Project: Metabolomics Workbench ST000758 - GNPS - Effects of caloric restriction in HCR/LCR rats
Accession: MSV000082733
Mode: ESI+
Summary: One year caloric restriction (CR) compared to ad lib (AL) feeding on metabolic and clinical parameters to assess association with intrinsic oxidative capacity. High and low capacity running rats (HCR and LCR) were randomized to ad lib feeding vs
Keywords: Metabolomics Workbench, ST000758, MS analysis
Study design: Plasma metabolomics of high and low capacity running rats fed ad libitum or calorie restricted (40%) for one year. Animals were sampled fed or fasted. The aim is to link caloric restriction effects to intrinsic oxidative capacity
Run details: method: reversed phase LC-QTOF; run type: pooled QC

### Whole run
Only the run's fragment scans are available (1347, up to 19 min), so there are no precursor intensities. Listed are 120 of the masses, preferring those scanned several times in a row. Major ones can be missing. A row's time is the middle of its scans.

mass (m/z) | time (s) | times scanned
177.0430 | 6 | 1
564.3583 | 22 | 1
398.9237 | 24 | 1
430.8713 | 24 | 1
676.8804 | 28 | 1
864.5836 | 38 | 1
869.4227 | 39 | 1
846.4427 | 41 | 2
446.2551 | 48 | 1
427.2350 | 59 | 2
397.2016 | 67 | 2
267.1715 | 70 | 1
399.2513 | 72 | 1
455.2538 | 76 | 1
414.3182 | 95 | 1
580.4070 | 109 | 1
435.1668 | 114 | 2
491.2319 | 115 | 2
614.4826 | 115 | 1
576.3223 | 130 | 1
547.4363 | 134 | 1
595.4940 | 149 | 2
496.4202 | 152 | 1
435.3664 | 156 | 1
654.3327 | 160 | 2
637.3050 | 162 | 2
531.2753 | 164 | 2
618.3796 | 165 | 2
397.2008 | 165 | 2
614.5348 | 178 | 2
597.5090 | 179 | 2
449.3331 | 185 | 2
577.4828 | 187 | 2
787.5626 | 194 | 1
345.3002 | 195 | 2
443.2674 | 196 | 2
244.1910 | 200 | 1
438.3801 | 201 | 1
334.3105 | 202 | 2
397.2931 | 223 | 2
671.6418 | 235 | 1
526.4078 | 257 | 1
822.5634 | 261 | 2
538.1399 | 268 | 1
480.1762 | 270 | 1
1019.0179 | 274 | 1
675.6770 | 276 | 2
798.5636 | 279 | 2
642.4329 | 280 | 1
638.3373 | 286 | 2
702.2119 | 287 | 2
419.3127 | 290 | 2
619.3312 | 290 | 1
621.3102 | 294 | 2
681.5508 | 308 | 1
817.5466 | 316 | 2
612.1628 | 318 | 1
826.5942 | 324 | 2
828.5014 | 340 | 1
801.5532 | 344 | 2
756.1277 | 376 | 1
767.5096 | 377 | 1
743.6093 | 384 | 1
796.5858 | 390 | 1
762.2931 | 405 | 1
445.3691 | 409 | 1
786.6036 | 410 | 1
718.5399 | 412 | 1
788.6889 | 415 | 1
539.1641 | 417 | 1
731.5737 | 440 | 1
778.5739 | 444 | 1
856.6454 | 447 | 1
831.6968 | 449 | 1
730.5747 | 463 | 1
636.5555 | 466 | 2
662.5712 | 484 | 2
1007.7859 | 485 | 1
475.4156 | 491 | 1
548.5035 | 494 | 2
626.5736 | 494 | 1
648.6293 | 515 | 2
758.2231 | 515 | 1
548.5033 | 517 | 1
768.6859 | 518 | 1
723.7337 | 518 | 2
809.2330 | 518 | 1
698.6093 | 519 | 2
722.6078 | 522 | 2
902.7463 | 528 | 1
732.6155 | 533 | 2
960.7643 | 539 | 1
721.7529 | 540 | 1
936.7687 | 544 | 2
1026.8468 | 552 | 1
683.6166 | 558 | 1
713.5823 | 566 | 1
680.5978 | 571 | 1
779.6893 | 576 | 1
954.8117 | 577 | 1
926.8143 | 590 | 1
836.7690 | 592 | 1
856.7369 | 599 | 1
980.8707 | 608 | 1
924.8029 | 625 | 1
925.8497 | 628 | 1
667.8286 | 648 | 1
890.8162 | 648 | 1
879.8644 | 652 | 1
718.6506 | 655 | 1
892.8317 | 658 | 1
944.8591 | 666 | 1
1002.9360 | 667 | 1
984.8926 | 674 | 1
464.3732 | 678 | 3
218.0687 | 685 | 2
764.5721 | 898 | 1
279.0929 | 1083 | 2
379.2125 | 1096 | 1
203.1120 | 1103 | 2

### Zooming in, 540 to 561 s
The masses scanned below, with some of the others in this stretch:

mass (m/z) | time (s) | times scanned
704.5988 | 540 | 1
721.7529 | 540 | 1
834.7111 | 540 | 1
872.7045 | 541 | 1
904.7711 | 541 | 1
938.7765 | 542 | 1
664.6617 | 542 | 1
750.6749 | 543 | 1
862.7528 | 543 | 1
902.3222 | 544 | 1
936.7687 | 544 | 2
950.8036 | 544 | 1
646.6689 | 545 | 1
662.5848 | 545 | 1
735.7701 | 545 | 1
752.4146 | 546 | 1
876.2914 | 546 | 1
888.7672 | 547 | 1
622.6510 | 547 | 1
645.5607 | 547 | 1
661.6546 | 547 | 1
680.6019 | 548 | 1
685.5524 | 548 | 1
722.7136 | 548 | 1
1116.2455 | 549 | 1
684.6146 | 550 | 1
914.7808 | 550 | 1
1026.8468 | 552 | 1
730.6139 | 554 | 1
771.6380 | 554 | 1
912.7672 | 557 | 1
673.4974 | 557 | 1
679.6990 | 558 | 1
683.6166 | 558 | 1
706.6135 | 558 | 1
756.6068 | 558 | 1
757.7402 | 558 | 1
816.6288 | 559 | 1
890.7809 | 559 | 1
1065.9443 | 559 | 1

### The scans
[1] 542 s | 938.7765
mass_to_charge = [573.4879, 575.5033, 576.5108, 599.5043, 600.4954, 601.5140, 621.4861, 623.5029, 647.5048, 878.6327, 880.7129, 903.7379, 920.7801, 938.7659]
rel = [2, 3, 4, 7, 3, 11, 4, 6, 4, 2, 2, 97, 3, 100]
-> Mass differences fit H2O + NH3 to 903.7379. Tentative composition C59H102NO7+. What was isolated is the M+2 isotope of that ion.

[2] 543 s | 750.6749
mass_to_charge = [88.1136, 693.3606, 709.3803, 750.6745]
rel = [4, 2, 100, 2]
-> Tentative composition C50H88NO3+. A better scan would help confirm this. Some main peaks are unassigned, so the spectrum may be mixed.

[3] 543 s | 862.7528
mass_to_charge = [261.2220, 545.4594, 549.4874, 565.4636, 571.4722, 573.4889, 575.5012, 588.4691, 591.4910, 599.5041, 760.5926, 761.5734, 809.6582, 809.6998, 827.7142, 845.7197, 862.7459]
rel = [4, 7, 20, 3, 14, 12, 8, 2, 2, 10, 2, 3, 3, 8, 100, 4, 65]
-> Fragment formulas: 827.7142 C53H95O6+, 809.6998 C53H93O5+, 573.4889 C37H65O4+, 549.4874 C35H65O4+. Likely formula C53H96O7 ([M+NH4]+, ion C53H100NO7+).

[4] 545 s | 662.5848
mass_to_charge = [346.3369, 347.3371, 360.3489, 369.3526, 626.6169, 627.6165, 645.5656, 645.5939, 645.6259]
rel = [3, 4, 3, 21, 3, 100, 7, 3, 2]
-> Tentative composition C45H76NO2+. A better scan would help confirm this. Some main peaks are unassigned, so the spectrum may be mixed.

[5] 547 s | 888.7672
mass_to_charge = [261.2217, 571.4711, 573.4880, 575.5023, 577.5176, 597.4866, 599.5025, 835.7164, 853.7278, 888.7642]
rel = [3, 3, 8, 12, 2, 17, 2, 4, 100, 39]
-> Mass differences fit H2O + NH3 to 853.7278. Assigned product ions: 853.7278 C55H97O6+, 835.7164 C55H95O5+, 575.5023 C37H67O4+, 573.4880 C37H65O4+. Likely formula C55H98O7 ([M+NH4]+, ion C55H102NO7+). Class: Glycerolipids.

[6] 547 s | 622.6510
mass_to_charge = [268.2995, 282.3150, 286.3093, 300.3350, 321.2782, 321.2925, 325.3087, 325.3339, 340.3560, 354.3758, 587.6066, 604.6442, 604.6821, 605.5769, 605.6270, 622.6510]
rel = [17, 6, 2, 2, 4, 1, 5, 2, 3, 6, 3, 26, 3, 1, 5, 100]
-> Mass differences fit NH3 to 605.6270. Fragment formulas: 354.3758 C23H48NO+, 282.3150 C19H40N+, 268.2995 C18H38N+. Likely formula C41H83NO2 ([M+H]+, ion C41H84NO2+).
Candidates for C41H83NO2 [M+H]+, with the chance of each:
CCCCCCCCCCCCCCCCCCCCCCC(=O)NC(C)C(O)CCCCCCCCCCCCCCC (in silico) (11%)
none of these (89%)

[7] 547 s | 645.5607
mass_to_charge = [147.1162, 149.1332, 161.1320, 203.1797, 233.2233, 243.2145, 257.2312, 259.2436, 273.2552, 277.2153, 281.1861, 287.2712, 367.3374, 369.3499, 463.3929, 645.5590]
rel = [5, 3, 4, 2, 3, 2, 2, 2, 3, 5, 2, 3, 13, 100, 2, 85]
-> Assigned product ions: 369.3499 C27H45+, 367.3374 C27H43+, 277.2153 C18H29O2+, 147.1162 C11H15+. A weak lead: CE 18:4, C45H72O2, [M+H]+.

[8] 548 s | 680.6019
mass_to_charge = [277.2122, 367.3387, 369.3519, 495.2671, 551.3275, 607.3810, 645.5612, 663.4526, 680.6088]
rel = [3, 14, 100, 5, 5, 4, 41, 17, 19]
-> Assigned product ions: 645.5612 C45H73O2+, 369.3519 C27H45+, 367.3387 C27H43+. Likely formula C45H74O3 ([M+NH4]+, ion C45H78NO3+). Class: Steroids and steroid derivatives.

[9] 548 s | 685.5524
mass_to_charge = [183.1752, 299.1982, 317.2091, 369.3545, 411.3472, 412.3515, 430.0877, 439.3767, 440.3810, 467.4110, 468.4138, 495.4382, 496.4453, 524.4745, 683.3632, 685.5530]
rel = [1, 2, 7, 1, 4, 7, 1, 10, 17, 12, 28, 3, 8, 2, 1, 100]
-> Comes out with scan 8, and the two masses fit one molecule, C45H74O3, as [M+NH4]+ there and [M+Na]+ here. That would make the ion C45H74NaO3+.

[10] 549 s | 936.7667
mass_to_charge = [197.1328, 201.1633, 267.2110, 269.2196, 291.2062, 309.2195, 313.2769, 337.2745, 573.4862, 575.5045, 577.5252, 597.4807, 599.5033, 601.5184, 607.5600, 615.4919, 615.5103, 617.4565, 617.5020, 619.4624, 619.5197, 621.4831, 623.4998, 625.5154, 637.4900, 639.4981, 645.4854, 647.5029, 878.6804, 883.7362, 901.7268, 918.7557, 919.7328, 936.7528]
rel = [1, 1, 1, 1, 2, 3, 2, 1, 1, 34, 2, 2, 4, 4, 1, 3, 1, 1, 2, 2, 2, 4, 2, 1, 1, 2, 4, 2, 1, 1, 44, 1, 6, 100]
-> Mass differences fit H2O + NH3 to 901.7268. Tentative composition C57H103NNaO7+. This ion alone may not settle the call.

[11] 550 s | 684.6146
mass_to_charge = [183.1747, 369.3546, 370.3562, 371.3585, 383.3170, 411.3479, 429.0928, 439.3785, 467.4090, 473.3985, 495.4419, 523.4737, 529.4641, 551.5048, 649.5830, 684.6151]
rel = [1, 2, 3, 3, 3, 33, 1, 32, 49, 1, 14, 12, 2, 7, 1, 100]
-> Fragments: 495.4419 C31H59O4+, 467.4090 C29H55O4+, 439.3785 C27H51O4+, 411.3479 C25H47O4+. [M+NH4]+ of TG 38:0, C41H78O6 (rule-based lipid annotation). Only the total of carbons and double bonds is known.

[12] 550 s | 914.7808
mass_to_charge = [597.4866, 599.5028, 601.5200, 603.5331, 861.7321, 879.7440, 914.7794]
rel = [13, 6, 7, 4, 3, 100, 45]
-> Mass differences fit H2O + NH3 to 879.7440. Assigned ions: 879.7440 C57H99O6+, 601.5200 C39H69O4+, 597.4866 C39H65O4+. Tentative composition C57H104NO7+.

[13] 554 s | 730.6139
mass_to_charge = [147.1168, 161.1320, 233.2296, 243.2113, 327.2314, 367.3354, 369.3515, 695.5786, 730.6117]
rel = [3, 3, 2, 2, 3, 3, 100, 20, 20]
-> Mass differences fit H2O + NH3 to 695.5786. Assigned ions: 695.5786 C49H75O2+, 369.3515 C27H45+. Probably CE 22:6;O, C49H76O3, as [M+NH4]+.

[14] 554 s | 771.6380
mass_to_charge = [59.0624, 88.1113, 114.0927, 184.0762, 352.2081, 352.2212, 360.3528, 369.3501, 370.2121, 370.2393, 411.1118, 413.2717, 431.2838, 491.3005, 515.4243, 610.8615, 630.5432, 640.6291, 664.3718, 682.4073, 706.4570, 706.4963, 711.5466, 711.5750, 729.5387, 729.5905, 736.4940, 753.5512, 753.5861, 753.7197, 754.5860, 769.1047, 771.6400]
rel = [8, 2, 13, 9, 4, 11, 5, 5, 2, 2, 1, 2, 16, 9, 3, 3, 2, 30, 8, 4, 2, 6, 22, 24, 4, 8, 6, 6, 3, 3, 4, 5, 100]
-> Mass differences fit C3H6 to 729.5905. Tentative composition C51H83N2O3+. This ion alone may not settle the call.

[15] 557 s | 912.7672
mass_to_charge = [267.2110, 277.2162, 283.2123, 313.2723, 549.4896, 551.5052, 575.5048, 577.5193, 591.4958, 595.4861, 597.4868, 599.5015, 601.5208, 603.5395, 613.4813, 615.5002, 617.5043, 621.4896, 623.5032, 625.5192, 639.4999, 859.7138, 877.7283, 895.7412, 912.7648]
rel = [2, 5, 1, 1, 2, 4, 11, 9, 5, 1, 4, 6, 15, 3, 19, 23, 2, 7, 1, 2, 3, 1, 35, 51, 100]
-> Mass differences fit NH3 to 895.7412, H2O + NH3 to 877.7283. Fragments: 895.7412 C57H99O7+, 877.7283 C57H97O6+, 615.5002 C39H67O5+, 613.4813 C39H65O5+, 601.5208 C39H69O4+, 575.5048 C37H67O4+. Tentative composition C57H102NO7+.

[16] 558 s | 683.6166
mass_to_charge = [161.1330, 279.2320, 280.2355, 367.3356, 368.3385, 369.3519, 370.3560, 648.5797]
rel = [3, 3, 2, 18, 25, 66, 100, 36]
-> Mass differences fit H2O + NH3 to 648.5797. Tentative composition C45H80NO3+. What was isolated is the M+1 isotope of that ion.

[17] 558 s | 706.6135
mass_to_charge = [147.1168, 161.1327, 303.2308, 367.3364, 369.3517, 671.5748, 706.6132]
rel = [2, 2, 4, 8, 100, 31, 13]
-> Assigned ions: 671.5748 C47H75O2+, 369.3517 C27H45+, 367.3364 C27H43+, 303.2308 C20H31O2+. [M+NH4]+ of CE 20:4;O, C47H76O3.

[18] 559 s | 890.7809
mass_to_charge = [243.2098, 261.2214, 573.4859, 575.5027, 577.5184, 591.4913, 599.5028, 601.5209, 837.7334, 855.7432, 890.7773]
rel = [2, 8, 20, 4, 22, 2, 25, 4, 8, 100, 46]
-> Fragments: 855.7432 C55H99O6+, 577.5184 C37H69O4+. Likely formula C55H100O7 ([M+NH4]+, ion C55H104NO7+). Class: Glycerolipids.

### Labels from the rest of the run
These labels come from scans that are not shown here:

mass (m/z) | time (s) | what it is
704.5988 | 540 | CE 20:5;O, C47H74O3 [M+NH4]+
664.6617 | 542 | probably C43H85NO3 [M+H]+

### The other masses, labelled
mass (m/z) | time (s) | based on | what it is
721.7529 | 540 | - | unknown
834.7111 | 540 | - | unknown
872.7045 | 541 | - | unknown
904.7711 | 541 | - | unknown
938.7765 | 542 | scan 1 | perhaps an isotope peak of C59H102NO7+
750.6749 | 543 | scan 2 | tentatively C50H88NO3+ (the spectrum may be mixed)
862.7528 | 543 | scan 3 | probably C53H96O7 [M+NH4]+
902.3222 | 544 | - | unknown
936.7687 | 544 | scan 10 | tentatively C57H103NNaO7+
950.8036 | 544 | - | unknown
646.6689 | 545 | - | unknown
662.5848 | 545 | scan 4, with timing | probably [M+NH4]+ of the molecule that gives 645.5607 (tentatively CE 18:4)
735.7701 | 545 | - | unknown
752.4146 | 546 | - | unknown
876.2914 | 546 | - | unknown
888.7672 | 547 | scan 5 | probably C55H98O7 [M+NH4]+
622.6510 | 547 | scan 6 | probably C41H83NO2 [M+H]+
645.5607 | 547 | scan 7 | tentatively CE 18:4, C45H72O2 [M+H]+
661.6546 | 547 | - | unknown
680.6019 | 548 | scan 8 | probably C45H74O3 [M+NH4]+
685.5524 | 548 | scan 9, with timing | probably [M+Na]+ of the molecule that gives 680.6019 (C45H74O3)
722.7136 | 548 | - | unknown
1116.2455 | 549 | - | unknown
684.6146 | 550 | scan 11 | TG 38:0, C41H78O6 [M+NH4]+
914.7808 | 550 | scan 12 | tentatively C57H104NO7+
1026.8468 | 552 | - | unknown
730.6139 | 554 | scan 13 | likely CE 22:6;O, C49H76O3 [M+NH4]+
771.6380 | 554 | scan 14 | tentatively C51H83N2O3+
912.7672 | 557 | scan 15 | tentatively C57H102NO7+
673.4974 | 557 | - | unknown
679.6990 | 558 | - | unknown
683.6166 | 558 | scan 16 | perhaps an isotope peak of C45H80NO3+
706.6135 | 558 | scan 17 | CE 20:4;O, C47H76O3 [M+NH4]+
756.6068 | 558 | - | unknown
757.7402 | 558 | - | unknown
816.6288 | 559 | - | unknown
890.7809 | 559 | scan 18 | probably C55H100O7 [M+NH4]+
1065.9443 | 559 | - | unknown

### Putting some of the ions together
- At 547 s, 2 masses probably come from one molecule, tentatively CE 18:4 (C45H72O2): 645.5607 [M+H]+ and 662.5848 [M+NH4]+.
- At 548 s, 2 masses probably come from one molecule, C45H74O3: 680.6019 [M+NH4]+ and 685.5524 [M+Na]+.